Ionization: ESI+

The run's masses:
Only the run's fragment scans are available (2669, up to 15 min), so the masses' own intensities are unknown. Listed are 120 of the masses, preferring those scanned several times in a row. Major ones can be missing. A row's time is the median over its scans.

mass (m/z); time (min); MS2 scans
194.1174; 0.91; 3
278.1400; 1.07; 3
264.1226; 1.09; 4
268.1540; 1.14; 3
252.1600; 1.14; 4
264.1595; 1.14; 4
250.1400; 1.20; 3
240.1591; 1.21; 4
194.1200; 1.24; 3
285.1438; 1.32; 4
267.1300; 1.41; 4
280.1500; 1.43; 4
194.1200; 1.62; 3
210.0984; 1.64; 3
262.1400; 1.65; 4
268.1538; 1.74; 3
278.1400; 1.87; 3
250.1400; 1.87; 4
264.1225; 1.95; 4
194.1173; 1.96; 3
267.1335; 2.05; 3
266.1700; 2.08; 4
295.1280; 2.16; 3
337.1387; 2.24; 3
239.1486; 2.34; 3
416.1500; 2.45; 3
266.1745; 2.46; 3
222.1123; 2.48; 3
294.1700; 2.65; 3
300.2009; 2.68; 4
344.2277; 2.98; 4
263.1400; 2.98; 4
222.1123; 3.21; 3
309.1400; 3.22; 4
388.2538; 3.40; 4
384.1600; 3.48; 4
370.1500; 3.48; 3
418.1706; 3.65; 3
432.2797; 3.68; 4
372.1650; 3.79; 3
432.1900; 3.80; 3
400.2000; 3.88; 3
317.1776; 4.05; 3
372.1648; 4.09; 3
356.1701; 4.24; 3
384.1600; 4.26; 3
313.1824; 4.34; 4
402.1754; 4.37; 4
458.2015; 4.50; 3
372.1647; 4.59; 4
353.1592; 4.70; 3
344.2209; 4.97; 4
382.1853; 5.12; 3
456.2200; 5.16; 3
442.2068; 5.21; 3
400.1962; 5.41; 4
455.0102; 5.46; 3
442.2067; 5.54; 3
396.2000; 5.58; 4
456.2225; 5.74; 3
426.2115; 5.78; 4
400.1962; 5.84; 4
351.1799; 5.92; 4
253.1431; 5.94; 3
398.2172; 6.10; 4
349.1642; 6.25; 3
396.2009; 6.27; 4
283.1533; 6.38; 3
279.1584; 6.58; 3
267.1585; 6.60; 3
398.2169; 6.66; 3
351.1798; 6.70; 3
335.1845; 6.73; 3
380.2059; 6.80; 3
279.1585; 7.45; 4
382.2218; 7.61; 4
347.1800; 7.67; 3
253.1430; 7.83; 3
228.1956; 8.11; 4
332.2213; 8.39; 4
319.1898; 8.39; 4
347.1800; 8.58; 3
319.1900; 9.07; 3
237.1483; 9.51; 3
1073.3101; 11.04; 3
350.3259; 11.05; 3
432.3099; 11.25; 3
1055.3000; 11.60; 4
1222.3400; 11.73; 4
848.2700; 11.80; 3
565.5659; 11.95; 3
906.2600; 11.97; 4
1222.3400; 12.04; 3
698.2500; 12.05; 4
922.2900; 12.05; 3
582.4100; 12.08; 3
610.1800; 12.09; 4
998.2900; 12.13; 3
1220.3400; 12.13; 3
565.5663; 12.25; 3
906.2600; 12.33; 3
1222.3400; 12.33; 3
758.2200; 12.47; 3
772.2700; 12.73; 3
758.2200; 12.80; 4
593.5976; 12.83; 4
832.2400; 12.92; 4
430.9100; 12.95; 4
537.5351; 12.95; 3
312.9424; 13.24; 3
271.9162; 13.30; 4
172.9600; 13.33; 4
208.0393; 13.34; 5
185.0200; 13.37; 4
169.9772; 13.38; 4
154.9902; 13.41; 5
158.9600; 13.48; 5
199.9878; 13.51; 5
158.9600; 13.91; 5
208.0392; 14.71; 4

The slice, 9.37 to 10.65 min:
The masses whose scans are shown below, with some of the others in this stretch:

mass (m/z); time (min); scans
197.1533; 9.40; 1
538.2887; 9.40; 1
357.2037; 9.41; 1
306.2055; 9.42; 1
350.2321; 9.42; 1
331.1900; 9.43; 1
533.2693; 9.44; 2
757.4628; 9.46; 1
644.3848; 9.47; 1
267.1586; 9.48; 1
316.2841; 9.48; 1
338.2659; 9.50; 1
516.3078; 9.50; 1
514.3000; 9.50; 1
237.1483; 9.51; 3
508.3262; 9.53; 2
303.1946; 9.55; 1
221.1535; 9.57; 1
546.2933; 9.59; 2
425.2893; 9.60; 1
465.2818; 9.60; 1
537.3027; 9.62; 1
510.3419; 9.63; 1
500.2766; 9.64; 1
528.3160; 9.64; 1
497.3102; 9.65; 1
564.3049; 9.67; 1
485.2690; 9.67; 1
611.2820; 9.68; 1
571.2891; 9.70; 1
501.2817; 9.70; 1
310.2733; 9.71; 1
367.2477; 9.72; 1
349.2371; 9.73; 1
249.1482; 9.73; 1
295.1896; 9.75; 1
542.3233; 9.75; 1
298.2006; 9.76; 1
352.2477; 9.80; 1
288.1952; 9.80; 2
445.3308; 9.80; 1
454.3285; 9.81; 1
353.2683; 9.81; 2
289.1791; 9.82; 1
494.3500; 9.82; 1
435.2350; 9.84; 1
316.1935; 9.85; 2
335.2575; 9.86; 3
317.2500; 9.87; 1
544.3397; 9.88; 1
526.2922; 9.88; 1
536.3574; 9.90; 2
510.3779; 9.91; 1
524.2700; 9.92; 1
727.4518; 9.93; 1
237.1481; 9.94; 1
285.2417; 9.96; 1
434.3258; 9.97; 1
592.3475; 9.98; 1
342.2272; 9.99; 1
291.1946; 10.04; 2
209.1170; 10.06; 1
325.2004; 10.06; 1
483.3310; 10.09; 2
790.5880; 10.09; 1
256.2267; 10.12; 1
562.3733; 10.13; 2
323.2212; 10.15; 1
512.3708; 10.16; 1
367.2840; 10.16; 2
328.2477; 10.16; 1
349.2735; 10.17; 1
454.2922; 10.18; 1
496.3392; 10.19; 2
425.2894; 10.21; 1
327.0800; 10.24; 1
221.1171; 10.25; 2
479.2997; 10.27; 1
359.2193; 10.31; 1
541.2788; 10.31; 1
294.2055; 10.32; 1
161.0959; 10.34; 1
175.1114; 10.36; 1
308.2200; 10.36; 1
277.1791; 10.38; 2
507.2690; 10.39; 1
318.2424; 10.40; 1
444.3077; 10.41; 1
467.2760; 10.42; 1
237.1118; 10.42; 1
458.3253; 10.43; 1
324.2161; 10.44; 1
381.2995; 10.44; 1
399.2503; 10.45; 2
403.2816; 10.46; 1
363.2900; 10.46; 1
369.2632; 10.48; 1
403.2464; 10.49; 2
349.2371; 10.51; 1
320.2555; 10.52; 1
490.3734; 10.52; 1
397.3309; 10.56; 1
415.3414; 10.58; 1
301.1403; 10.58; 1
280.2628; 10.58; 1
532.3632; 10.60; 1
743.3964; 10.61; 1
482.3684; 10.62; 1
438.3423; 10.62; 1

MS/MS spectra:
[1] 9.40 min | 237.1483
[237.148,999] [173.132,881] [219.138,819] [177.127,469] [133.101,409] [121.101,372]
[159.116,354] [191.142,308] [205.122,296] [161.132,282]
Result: Ion formula C14H21O3+; adduct and structure open. Confidence 1.00.
Assigned peaks: 159.116 C12H15+ (loss of C2H6O3) | 161.132 C12H17+ (loss of C2H4O3) | 173.132 C13H17+ (loss of CH2O2 + H2O) | 177.127 C12H17O+ (loss of C2H4O2) | 191.142 C13H19O+ (loss of CH2O2) | 205.122 C13H17O2+ (loss of CH4O) | 219.138 C14H19O2+ (loss of H2O) | 237.148 precursor

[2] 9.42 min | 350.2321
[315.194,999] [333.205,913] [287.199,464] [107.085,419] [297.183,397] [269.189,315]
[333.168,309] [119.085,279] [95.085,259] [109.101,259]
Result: Ion formula C20H32NO4+; adduct and structure open. Confidence 1.00.
Assigned peaks: 95.085 C7H11+ | 107.085 C8H11+ | 109.101 C8H13+ | 119.085 C9H11+ | 269.189 C19H25O+ | 287.199 C19H27O2+ (loss of CH5NO2) | 297.183 C20H25O2+ (loss of 2 H2O + NH3) | 315.194 C20H27O3+ (loss of H2O + NH3) | 333.205 C20H29O4+ (loss of NH3)

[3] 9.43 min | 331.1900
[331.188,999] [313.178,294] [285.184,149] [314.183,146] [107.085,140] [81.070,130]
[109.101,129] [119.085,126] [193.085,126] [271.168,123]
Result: Ion formula C20H27O4+; adduct and structure open. Confidence 0.99.
Assigned peaks: 81.070 C6H9+ | 107.085 C8H11+ | 109.101 C8H13+ | 119.085 C9H11+ | 193.085 C11H13O3+ | 271.168 C18H23O2+ (loss of C2H4O2) | 285.184 C19H25O2+ (loss of CH2O2) | 313.178 C20H25O3+ (loss of H2O) | 331.188 precursor

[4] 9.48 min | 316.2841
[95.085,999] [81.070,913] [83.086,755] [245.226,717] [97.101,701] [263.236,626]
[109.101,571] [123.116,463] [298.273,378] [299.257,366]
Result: Ion formula C18H38NO3+; adduct and structure open. Confidence 1.00.
Assigned peaks: 81.070 C6H9+ | 83.086 C6H11+ | 95.085 C7H11+ | 97.101 C7H13+ | 109.101 C8H13+ | 123.116 C9H15+ | 245.226 C18H29+ | 263.236 C18H31O+ (loss of 2 H2O + NH3) | 298.273 C18H36NO2+ (loss of H2O) | 299.257 C18H35O3+ (loss of NH3)

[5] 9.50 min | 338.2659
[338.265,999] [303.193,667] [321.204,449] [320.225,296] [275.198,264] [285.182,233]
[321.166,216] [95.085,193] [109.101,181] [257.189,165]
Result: Ion formula C18H37NNaO3+; adduct and structure open. This ion alone may not settle the call. Confidence 0.98.
Assigned peaks: 95.085 C7H11+ | 109.101 C8H13+ | 338.265 precursor

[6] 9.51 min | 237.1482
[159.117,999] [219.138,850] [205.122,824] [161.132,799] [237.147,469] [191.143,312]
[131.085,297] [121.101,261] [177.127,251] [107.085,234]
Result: C14H21O3+; most likely C14H20O3 as [M+H]+. No structure assigned. Confidence 0.89.
Assigned peaks: 107.085 C8H11+ | 131.085 C10H11+ | 159.117 C12H15+ (loss of C2H6O3) | 161.132 C12H17+ (loss of C2H4O3) | 177.127 C12H17O+ (loss of C2H4O2) | 191.143 C13H19O+ (loss of CH2O2) | 205.122 C13H17O2+ (loss of CH4O) | 219.138 C14H19O2+ (loss of H2O) | 237.147 precursor

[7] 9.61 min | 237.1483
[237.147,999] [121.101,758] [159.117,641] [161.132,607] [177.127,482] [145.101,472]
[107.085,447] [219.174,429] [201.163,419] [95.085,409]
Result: Ion formula C14H21O3+; adduct and structure open. Confidence 1.00.
Assigned peaks: 95.085 C7H11+ | 107.085 C8H11+ | 159.117 C12H15+ (loss of C2H6O3) | 161.132 C12H17+ (loss of C2H4O3) | 177.127 C12H17O+ (loss of C2H4O2) | 237.147 precursor

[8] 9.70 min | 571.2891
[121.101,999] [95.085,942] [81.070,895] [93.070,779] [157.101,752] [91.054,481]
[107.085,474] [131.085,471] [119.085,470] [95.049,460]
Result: Ion formula C32H43O9+; adduct and structure open. Confidence 0.96.
Assigned peaks: 81.070 C6H9+ | 91.054 C7H7+ | 93.070 C7H9+ | 95.049 C6H7O+ | 95.085 C7H11+ | 107.085 C8H11+ | 119.085 C9H11+ | 131.085 C10H11+ | 157.101 C12H13+

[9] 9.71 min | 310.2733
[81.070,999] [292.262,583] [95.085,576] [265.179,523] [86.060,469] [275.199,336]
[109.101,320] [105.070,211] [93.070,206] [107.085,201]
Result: Ion formula C19H36NO2+; adduct and structure open. Confidence 1.00.
Assigned peaks: 81.070 C6H9+ | 86.060 C4H8NO+ | 93.070 C7H9+ | 95.085 C7H11+ | 105.070 C8H9+ | 107.085 C8H11+ | 109.101 C8H13+ | 292.262 C19H34NO+ (loss of H2O)

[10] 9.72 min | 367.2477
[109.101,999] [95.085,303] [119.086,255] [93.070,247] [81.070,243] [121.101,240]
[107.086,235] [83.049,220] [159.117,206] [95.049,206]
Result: Level 3: related to the [M+H-H2O]+ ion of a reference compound, CC1CCC2(CO)C(C(=O)O)=CCCC2C1(C)CCC(CO)CCO, with +CH2O (+30.0106 Da). That gives C21H35O5+. The link is tentative.
Assigned peaks: 81.070 C6H9+ | 83.049 C5H7O+ | 93.070 C7H9+ | 95.085 C7H11+ | 107.086 C8H11+ | 109.101 C8H13+ | 119.086 C9H11+ | 159.117 C12H15+

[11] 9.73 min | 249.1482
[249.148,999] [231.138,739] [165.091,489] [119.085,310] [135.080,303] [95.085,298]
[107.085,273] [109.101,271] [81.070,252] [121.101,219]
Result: Ion formula C15H21O3+; adduct and structure open. Confidence 1.00.
Assigned peaks: 81.070 C6H9+ | 95.085 C7H11+ | 107.085 C8H11+ | 109.101 C8H13+ | 119.085 C9H11+ | 135.080 C9H11O+ | 165.091 C10H13O2+ (loss of C5H8O) | 231.138 C15H19O2+ (loss of H2O) | 249.148 precursor

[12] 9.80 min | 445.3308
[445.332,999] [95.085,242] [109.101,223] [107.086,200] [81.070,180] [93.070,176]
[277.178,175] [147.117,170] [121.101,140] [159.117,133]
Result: Ion formula C28H45O4+; adduct and structure open. Confidence 1.00.
Assigned peaks: 81.070 C6H9+ | 93.070 C7H9+ | 95.085 C7H11+ | 107.086 C8H11+ | 109.101 C8H13+ | 147.117 C11H15+ | 159.117 C12H15+ | 277.178 C17H25O3+ | 445.332 precursor

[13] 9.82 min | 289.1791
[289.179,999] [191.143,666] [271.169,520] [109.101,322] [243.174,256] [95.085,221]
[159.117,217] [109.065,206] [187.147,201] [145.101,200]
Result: Ion formula C18H25O3+; adduct and structure open. Confidence 1.00.
Assigned peaks: 95.085 C7H11+ | 109.065 C7H9O+ | 109.101 C8H13+ | 159.117 C12H15+ | 187.147 C14H19+ | 191.143 C13H19O+ (loss of C5H6O2) | 243.174 C17H23O+ (loss of CH2O2) | 271.169 C18H23O2+ (loss of H2O) | 289.179 precursor

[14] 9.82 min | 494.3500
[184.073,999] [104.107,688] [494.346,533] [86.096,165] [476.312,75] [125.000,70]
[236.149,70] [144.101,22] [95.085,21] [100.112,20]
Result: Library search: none. Candidate ion formulas, none certain: C25H52NO6S+ 0.36. Fragments with one fitting formula: 104.107 C5H14NO+, 86.096 C5H12N+. Commonly read as 104.107 (choline), though other structures fit.

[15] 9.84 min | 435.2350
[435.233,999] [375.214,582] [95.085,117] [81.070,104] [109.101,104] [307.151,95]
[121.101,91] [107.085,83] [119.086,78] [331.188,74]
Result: C22H36NaO7+; most likely C22H36O7 as [M+Na]+. No structure assigned. Confidence 0.98.
Assigned peaks: 81.070 C6H9+ | 95.085 C7H11+ | 107.085 C8H11+ | 109.101 C8H13+ | 119.086 C9H11+ | 307.151 C15H24NaO5+ | 331.188 C18H28NaO4+ | 375.214 C20H32NaO5+ (loss of C2H4O2) | 435.233 precursor

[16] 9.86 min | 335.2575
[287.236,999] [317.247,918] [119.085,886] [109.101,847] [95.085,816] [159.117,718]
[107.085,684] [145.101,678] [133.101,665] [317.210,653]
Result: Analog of Dihydrotestosterone (CC12CCC3C(CCC4CC(=O)CCC43C)C1CCC2O); mass difference +44.0262, +C2H4O. So [M+H]+ of C21H34O3. The link is tentative.
Assigned peaks: 95.085 C7H11+ | 107.085 C8H11+ | 109.101 C8H13+ | 119.085 C9H11+ | 159.117 C12H15+ | 317.247 C21H33O2+ (loss of H2O)

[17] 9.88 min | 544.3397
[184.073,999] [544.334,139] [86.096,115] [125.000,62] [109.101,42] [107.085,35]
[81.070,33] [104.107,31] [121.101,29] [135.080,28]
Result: Level 3: LPC 20:4 | C28H50NO7P | [M+H]+.
Assigned peaks: 86.096 C5H12N+ | 109.101 C8H13+ | 125.000 C2H6O4P+ | 184.073 C5H15NO4P+ | 544.334 precursor

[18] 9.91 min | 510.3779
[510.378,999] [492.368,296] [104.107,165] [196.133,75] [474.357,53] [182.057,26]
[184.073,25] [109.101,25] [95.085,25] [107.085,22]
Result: Ion formula C29H52NO6+; adduct and structure open. Confidence 0.97.
Assigned peaks: 95.085 C7H11+ | 104.107 C5H14NO+ | 107.085 C8H11+ | 109.101 C8H13+ | 196.133 C11H18NO2+ | 474.357 C29H48NO4+ (loss of 2 H2O) | 492.368 C29H50NO5+ (loss of H2O) | 510.378 precursor

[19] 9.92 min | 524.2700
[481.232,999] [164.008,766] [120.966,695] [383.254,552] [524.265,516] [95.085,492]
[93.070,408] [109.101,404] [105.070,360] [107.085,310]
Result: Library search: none. No confident formula. Fragments with one fitting formula: 109.101 C8H13+, 107.085 C8H11+, 105.070 C8H9+, 95.085 C7H11+, 93.070 C7H9+.

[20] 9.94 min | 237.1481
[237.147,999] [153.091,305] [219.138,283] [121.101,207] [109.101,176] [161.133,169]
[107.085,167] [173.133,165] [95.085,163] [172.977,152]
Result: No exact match. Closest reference: 6-Oxocativic acid, CC1=CC(=O)C2C(C)(C)CCCC2(C)C1CCC(C)CC(=O)O ([M+H]+ 321.2424), shifted by -84.0939 (-C6H12). Likely C14H20O3, observed as [M+H]+. The link is tentative.
Assigned peaks: 95.085 C7H11+ | 107.085 C8H11+ | 109.101 C8H13+ | 161.133 C12H17+ (loss of C2H4O3) | 173.133 C13H17+ (loss of CH2O2 + H2O) | 219.138 C14H19O2+ (loss of H2O) | 237.147 precursor

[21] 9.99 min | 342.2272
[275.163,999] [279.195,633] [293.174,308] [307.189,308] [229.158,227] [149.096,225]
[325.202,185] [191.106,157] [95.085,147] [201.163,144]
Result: Ion formula C18H32NO5+; adduct and structure open. Confidence 1.00.
Assigned peaks: 95.085 C7H11+ | 149.096 C10H13O+ | 201.163 C15H21+ | 229.158 C16H21O+ | 275.163 C17H23O3+ | 279.195 C17H27O3+ (loss of CH5NO2) | 293.174 C17H25O4+ | 307.189 C18H27O4+ (loss of H2O + NH3) | 325.202 C18H29O5+ (loss of NH3)

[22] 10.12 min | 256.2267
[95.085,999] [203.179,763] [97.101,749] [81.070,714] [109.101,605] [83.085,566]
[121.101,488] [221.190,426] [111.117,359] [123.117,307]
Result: Ion formula C15H30NO2+; adduct and structure open. Confidence 0.99.
Assigned peaks: 81.070 C6H9+ | 83.085 C6H11+ | 95.085 C7H11+ | 97.101 C7H13+ | 109.101 C8H13+ | 111.117 C8H15+ | 123.117 C9H15+ | 203.179 C15H23+ (loss of 2 H2O + NH3) | 221.190 C15H25O+ (loss of H2O + NH3)

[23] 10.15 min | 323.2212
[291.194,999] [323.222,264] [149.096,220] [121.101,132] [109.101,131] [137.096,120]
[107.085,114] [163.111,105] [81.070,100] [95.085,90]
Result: Tentatively the lipid FA 18:4;O2 methyl ester (C19H30O4, [M+H]+). Confidence 0.55.
Assigned peaks: 81.070 C6H9+ | 95.085 C7H11+ | 107.085 C8H11+ | 109.101 C8H13+ | 137.096 C9H13O+ | 149.096 C10H13O+ | 163.111 C11H15O+ | 291.194 C18H27O3+ (loss of CH4O) | 323.222 precursor

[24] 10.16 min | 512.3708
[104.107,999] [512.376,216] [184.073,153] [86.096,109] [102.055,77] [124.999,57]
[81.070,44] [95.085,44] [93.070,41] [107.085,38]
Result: Ion formula C25H55NO7P+; adduct and structure open. Confidence 0.96.
Assigned peaks: 81.070 C6H9+ | 86.096 C5H12N+ | 93.070 C7H9+ | 95.085 C7H11+ | 102.055 C4H8NO2+ | 104.107 C5H14NO+ | 124.999 C2H6O4P+ | 184.073 C5H15NO4P+

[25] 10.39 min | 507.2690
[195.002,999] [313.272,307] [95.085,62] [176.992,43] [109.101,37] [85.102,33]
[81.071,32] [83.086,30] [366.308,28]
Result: Probably LPG 16:0, C22H45O9P, as [M+Na]+. Confidence 0.89.
Assigned peaks: 95.085 C7H11+ | 176.992 C3H7NaO5P+ | 195.002 C3H9NaO6P+ | 313.272 C19H37O3+

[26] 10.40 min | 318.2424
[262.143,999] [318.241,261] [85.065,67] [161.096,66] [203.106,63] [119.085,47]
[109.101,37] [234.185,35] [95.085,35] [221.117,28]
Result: Ion formula C20H32NO2+; adduct and structure open. Much of the strong signal is not assigned to this ion.

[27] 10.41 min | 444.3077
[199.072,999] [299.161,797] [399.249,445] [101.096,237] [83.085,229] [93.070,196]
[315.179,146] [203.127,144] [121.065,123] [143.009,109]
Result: C20H47NO7P+; most likely C20H43O7P as [M+NH4]+. No structure assigned. Confidence 0.77.
Ranked candidates for C20H43O7P [M+NH4]+: CCCCCCOCCOP(=O)(OCCOCCCC)OCCOCCCC (in silico) 0.10 | none of these 0.90
Assigned peaks: 83.085 C6H11+ | 93.070 C7H9+ | 101.096 C6H13O+ | 121.065 C8H9O+ | 143.009 C2H8O5P+ | 199.072 C6H16O5P+ | 203.127 C10H19O4+ | 299.161 C12H28O6P+ | 399.249 C18H40O7P+ (loss of C2H7N)

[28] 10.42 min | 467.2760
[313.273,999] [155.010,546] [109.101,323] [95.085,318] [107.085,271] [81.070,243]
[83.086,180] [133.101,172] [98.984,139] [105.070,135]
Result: Best ion formula, uncertain: C22H44O8P+. Confidence 0.81.
Assigned peaks: 81.070 C6H9+ | 83.086 C6H11+ | 95.085 C7H11+ | 98.984 H4O4P+ | 105.070 C8H9+ | 107.085 C8H11+ | 109.101 C8H13+ | 155.010 C3H8O5P+ | 313.273 C19H37O3+

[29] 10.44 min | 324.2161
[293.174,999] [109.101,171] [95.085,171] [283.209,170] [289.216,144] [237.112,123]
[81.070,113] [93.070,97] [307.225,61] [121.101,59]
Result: Best ion formula, uncertain: C18H30NO4+. Confidence 0.69.
Assigned peaks: 81.070 C6H9+ | 93.070 C7H9+ | 95.085 C7H11+ | 109.101 C8H13+ | 237.112 C13H17O4+ (loss of C5H13N) | 293.174 C17H25O4+ (loss of CH5N)

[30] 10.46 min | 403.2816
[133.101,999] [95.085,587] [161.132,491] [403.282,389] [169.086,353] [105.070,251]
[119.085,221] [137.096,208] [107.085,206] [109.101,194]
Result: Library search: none. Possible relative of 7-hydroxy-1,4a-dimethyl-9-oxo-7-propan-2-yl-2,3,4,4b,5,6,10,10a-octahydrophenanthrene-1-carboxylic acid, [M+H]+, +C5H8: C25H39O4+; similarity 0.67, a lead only. Candidate ion formulas, none certain: C23H40NaO4+ 0.09. Fragments with one fitting formula: 161.132 C12H17+, 137.096 C9H13O+, 119.085 C9H11+, 109.101 C8H13+, 107.085 C8H11+, 105.070 C8H9+, 95.085 C7H11+.

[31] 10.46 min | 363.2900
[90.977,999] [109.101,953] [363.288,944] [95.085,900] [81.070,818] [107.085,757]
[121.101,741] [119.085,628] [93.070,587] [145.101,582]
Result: Best ion formula, uncertain: C23H39O3+. Confidence 0.74.
Assigned peaks: 81.070 C6H9+ | 93.070 C7H9+ | 95.085 C7H11+ | 107.085 C8H11+ | 109.101 C8H13+ | 119.085 C9H11+ | 363.288 precursor

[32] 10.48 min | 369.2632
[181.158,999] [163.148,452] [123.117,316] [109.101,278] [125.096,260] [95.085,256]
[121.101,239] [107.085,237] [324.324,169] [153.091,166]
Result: Best ion formula, uncertain: C21H37O5+. Confidence 0.82.
Assigned peaks: 95.085 C7H11+ | 107.085 C8H11+ | 109.101 C8H13+ | 123.117 C9H15+ | 125.096 C8H13O+ | 153.091 C9H13O2+ | 163.148 C12H19+ | 181.158 C12H21O+

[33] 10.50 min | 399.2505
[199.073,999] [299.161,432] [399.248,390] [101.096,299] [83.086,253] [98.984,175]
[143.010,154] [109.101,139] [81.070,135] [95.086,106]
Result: Likely Tri(butoxyethyl)phosphate, CCCCOCCOP(=O)(OCCOCCCC)OCCOCCCC (C18H39O7P, [M+H]+). Confidence 0.87.
Ranked candidates for C18H39O7P [M+H]+: Tri(butoxyethyl)phosphate, CCCCOCCOP(=O)(OCCOCCCC)OCCOCCCC 0.87 | none of these 0.13
Assigned peaks: 81.070 C6H9+ | 83.086 C6H11+ | 95.086 C7H11+ | 98.984 H4O4P+ | 101.096 C6H13O+ from *CCOCCCC | 109.101 C8H13+ | 143.010 C2H8O5P+ | 199.073 C6H16O5P+ | 299.161 C12H28O6P+ from *OP(=O)(OCCOCCCC)OCCOCCCC | 399.248 precursor

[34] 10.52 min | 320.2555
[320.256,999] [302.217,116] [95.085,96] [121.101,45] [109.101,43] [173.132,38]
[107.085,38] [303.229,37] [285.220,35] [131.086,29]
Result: Ion formula C18H35NNaO2+; adduct and structure open. Confidence 0.98. Likely class: Fatty Acyls. This ion alone may not settle the call.
Assigned peaks: 95.085 C7H11+ | 107.085 C8H11+ | 109.101 C8H13+ | 131.086 C10H11+ | 173.132 C13H17+ | 303.229 C18H32NaO2+ (loss of NH3) | 320.256 precursor

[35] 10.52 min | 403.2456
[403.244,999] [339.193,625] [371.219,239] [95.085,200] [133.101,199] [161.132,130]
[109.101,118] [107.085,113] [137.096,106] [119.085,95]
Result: Best ion formula, uncertain: C22H36NaO5+. Confidence 0.52.
Assigned peaks: 95.085 C7H11+ | 107.085 C8H11+ | 109.101 C8H13+ | 119.085 C9H11+ | 137.096 C9H13O+ | 161.132 C12H17+ | 371.219 C21H32NaO4+ (loss of CH4O) | 403.244 precursor

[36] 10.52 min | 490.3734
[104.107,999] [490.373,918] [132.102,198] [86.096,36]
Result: Likely LDGCC 16:0, CCCCCCCCCCCCCCCC(=O)OCC(O)COC(OCC[N+](C)(C)C)C(=O)[O-] or a close isomer (C26H51NO7, [M+H]+). Confidence 0.84.
Assigned peaks: 104.107 C5H14NO+ | 132.102 C6H14NO2+ | 490.373 precursor

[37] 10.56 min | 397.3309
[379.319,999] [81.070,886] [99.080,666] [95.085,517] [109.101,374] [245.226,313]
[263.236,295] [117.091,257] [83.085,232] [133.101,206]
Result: Probably MG 21:2, C24H44O4, as [M+H]+. Confidence 0.84.
Assigned peaks: 81.070 C6H9+ | 83.085 C6H11+ | 95.085 C7H11+ | 99.080 C6H11O+ | 109.101 C8H13+ | 117.091 C6H13O2+ | 263.236 C18H31O+ | 379.319 C24H43O3+ (loss of H2O)

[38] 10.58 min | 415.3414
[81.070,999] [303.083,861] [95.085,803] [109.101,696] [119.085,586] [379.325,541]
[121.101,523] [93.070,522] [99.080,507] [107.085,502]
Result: C24H47O5+; most likely C24H46O5 as [M+H]+. No structure assigned. Confidence 0.91. Likely class: Fatty Acyls. This scan alone may not settle the call.
Ranked candidates for C24H46O5 [M+H]+: 2,2-bis(hydroxymethyl)butyl (Z)-12-hydroxyoctadec-9-enoate, CCCCCCC(O)CC=CCCCCCCCC(=O)OCC(CC)(CO)CO 0.36 | none of these 0.64
Assigned peaks: 81.070 C6H9+ | 93.070 C7H9+ | 95.085 C7H11+ | 99.080 C6H11O+ | 107.085 C8H11+ | 109.101 C8H13+ | 119.085 C9H11+

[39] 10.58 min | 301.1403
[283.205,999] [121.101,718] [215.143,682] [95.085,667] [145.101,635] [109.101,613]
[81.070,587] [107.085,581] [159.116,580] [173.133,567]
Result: C16H22NaO4+; most likely C16H22O4 as [M+Na]+. No structure assigned. Confidence 0.88.
Assigned peaks: 81.070 C6H9+ | 95.085 C7H11+ | 107.085 C8H11+ | 109.101 C8H13+ | 159.116 C12H15+ | 173.133 C13H17+ | 215.143 C15H19O+ (loss of CH3NaO3)

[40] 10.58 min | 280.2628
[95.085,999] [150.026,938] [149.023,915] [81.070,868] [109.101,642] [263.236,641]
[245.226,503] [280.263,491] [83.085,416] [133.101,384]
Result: Tentatively the lipid FA 18:2 amide (C18H33NO, [M+H]+). Confidence 0.60.
Assigned peaks: 81.070 C6H9+ | 83.085 C6H11+ | 95.085 C7H11+ | 109.101 C8H13+ | 245.226 C18H29+ (loss of H2O + NH3) | 263.236 C18H31O+ (loss of NH3) | 280.263 precursor

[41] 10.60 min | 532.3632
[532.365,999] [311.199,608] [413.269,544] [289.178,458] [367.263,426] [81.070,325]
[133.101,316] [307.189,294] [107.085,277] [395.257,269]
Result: C31H50NO6+; most likely C31H46O6 as [M+NH4]+. No structure assigned. Confidence 0.82.
Assigned peaks: 81.070 C6H9+ | 107.085 C8H11+ | 289.178 C18H25O3+ | 307.189 C18H27O4+ | 311.199 C21H27O2+ | 367.263 C25H35O2+ | 413.269 C26H37O4+ | 532.365 precursor

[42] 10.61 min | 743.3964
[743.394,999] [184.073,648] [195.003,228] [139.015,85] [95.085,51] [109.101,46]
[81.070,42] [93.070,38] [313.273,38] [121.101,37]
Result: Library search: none. No confident formula. Fragments with one fitting formula: 109.101 C8H13+, 95.085 C7H11+, 93.070 C7H9+, 81.070 C6H9+.

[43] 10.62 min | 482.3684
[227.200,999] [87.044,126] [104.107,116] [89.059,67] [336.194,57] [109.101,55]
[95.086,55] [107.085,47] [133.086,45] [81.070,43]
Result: Tentatively CCCCCCCCCCCC(=O)OCCOCCOCCOCCOCCOCCO or a related isomer (C24H48O8, [M+NH4]+). Confidence 0.67. Likely class: Fatty Acyls.
Assigned peaks: 81.070 C6H9+ | 87.044 C4H7O2+ | 89.059 C4H9O2+ | 95.086 C7H11+ | 107.085 C8H11+ | 109.101 C8H13+ | 227.200 C14H27O2+

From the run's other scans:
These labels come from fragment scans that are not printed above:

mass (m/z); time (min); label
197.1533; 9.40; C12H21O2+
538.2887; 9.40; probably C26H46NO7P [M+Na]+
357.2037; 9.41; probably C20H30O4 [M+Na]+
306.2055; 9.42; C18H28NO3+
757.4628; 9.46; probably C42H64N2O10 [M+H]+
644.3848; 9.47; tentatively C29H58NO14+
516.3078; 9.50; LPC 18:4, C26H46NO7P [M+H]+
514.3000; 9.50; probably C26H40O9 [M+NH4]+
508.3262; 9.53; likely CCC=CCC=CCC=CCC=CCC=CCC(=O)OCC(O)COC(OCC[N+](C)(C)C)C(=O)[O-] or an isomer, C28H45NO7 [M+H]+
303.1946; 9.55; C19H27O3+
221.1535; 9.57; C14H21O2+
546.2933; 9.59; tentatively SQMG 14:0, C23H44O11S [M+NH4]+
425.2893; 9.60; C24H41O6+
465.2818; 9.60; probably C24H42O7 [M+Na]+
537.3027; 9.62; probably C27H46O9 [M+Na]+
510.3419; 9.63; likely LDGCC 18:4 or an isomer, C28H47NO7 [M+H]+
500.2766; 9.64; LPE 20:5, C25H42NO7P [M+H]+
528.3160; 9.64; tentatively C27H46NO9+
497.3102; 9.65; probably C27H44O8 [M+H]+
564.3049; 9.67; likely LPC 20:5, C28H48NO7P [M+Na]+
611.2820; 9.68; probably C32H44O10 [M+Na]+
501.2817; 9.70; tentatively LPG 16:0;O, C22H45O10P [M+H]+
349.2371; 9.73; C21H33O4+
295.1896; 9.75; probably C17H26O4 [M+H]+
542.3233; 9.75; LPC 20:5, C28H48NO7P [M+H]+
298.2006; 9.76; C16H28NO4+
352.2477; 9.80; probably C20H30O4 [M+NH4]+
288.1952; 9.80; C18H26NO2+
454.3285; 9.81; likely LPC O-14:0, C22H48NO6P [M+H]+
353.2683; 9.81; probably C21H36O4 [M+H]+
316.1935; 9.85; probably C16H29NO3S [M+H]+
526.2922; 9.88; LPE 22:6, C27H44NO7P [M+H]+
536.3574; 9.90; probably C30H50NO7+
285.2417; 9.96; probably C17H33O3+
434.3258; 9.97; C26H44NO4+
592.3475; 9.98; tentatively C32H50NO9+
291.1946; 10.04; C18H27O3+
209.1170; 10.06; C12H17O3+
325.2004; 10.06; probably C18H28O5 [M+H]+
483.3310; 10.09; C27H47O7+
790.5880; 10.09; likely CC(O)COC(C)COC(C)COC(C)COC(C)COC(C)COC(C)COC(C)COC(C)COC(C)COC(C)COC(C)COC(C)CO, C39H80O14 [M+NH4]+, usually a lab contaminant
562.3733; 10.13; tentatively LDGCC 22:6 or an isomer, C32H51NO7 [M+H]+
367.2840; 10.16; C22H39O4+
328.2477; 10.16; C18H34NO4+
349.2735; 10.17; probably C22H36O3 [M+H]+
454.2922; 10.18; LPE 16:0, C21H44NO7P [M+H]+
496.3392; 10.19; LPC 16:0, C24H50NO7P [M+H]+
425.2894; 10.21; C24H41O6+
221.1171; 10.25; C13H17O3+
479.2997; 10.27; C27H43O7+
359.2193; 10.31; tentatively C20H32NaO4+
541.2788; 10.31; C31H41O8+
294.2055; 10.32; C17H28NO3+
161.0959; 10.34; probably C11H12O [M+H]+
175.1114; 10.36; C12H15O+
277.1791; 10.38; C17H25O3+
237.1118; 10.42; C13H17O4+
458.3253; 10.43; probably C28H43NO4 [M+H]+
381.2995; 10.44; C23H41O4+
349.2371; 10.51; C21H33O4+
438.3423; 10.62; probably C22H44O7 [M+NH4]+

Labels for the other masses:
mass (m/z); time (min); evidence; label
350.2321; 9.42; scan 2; C20H32NO4+
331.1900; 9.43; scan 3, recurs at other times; C20H27O4+ (perhaps background, or a peak's tail)
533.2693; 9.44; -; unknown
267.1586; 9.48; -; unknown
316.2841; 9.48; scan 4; C18H38NO3+
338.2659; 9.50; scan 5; probably C18H37NNaO3+
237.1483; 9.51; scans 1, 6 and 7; probably C14H20O3 [M+H]+
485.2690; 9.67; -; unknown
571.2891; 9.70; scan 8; C32H43O9+
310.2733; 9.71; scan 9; C19H36NO2+
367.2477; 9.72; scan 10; C21H35O5+
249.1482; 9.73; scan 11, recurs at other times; C15H21O3+ (perhaps background, or a peak's tail)
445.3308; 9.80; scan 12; C28H45O4+
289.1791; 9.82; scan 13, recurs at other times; C18H25O3+ (perhaps background, or a peak's tail)
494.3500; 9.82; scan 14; unknown
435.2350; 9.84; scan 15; probably C22H36O7 [M+Na]+
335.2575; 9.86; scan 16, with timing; probably [M+H-H2O]+ of the molecule that gives 353.2683 (C21H36O4)
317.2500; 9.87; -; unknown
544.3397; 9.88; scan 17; LPC 20:4, C28H50NO7P [M+H]+
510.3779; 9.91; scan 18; C29H52NO6+
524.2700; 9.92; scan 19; unknown
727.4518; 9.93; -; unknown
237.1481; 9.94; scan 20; probably C14H20O3 [M+H]+
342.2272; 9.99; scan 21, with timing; probably [M+NH4]+ of the molecule that gives 325.2004 (C18H28O5)
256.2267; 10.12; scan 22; C15H30NO2+
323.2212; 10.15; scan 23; tentatively FA 18:4;O2 methyl ester, C19H30O4 [M+H]+
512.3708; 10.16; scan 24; C25H55NO7P+
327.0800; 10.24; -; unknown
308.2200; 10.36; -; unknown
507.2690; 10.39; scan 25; likely LPG 16:0, C22H45O9P [M+Na]+
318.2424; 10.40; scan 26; probably C20H32NO2+ (the spectrum may be mixed)
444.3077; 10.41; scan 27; probably C20H43O7P [M+NH4]+
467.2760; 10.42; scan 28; tentatively C22H44O8P+
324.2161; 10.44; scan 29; tentatively C18H30NO4+
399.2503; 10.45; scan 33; likely Tri(butoxyethyl)phosphate, C18H39O7P [M+H]+, usually a lab contaminant
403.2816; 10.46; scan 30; unknown
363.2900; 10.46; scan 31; tentatively C23H39O3+
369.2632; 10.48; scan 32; tentatively C21H37O5+
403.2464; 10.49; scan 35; tentatively C22H36NaO5+
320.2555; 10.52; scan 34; probably C18H35NNaO2+
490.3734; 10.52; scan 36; likely LDGCC 16:0 or an isomer, C26H51NO7 [M+H]+
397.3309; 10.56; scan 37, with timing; likely MG 21:2, C24H44O4 [M+H]+, though it may just be [M+H-H2O]+ of the molecule that gives 415.3414 (C24H46O5)
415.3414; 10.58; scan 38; probably C24H46O5 [M+H]+
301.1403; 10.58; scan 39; probably C16H22O4 [M+Na]+
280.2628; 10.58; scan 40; tentatively FA 18:2 amide, C18H33NO [M+H]+
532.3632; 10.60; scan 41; probably C31H46O6 [M+NH4]+
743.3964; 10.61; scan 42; unknown
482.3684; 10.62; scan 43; tentatively CCCCCCCCCCCC(=O)OCCOCCOCCOCCOCCOCCO or an isomer, C24H48O8 [M+NH4]+, usually a lab contaminant

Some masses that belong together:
- At 9.81 min, 2 masses probably come from one molecule, C21H36O4: 353.2683 [M+H]+ and 335.2575 [M+H-H2O]+.
- At 10.06 min, 2 masses probably come from one molecule, C18H28O5: 325.2004 [M+H]+ and 342.2272 [M+NH4]+.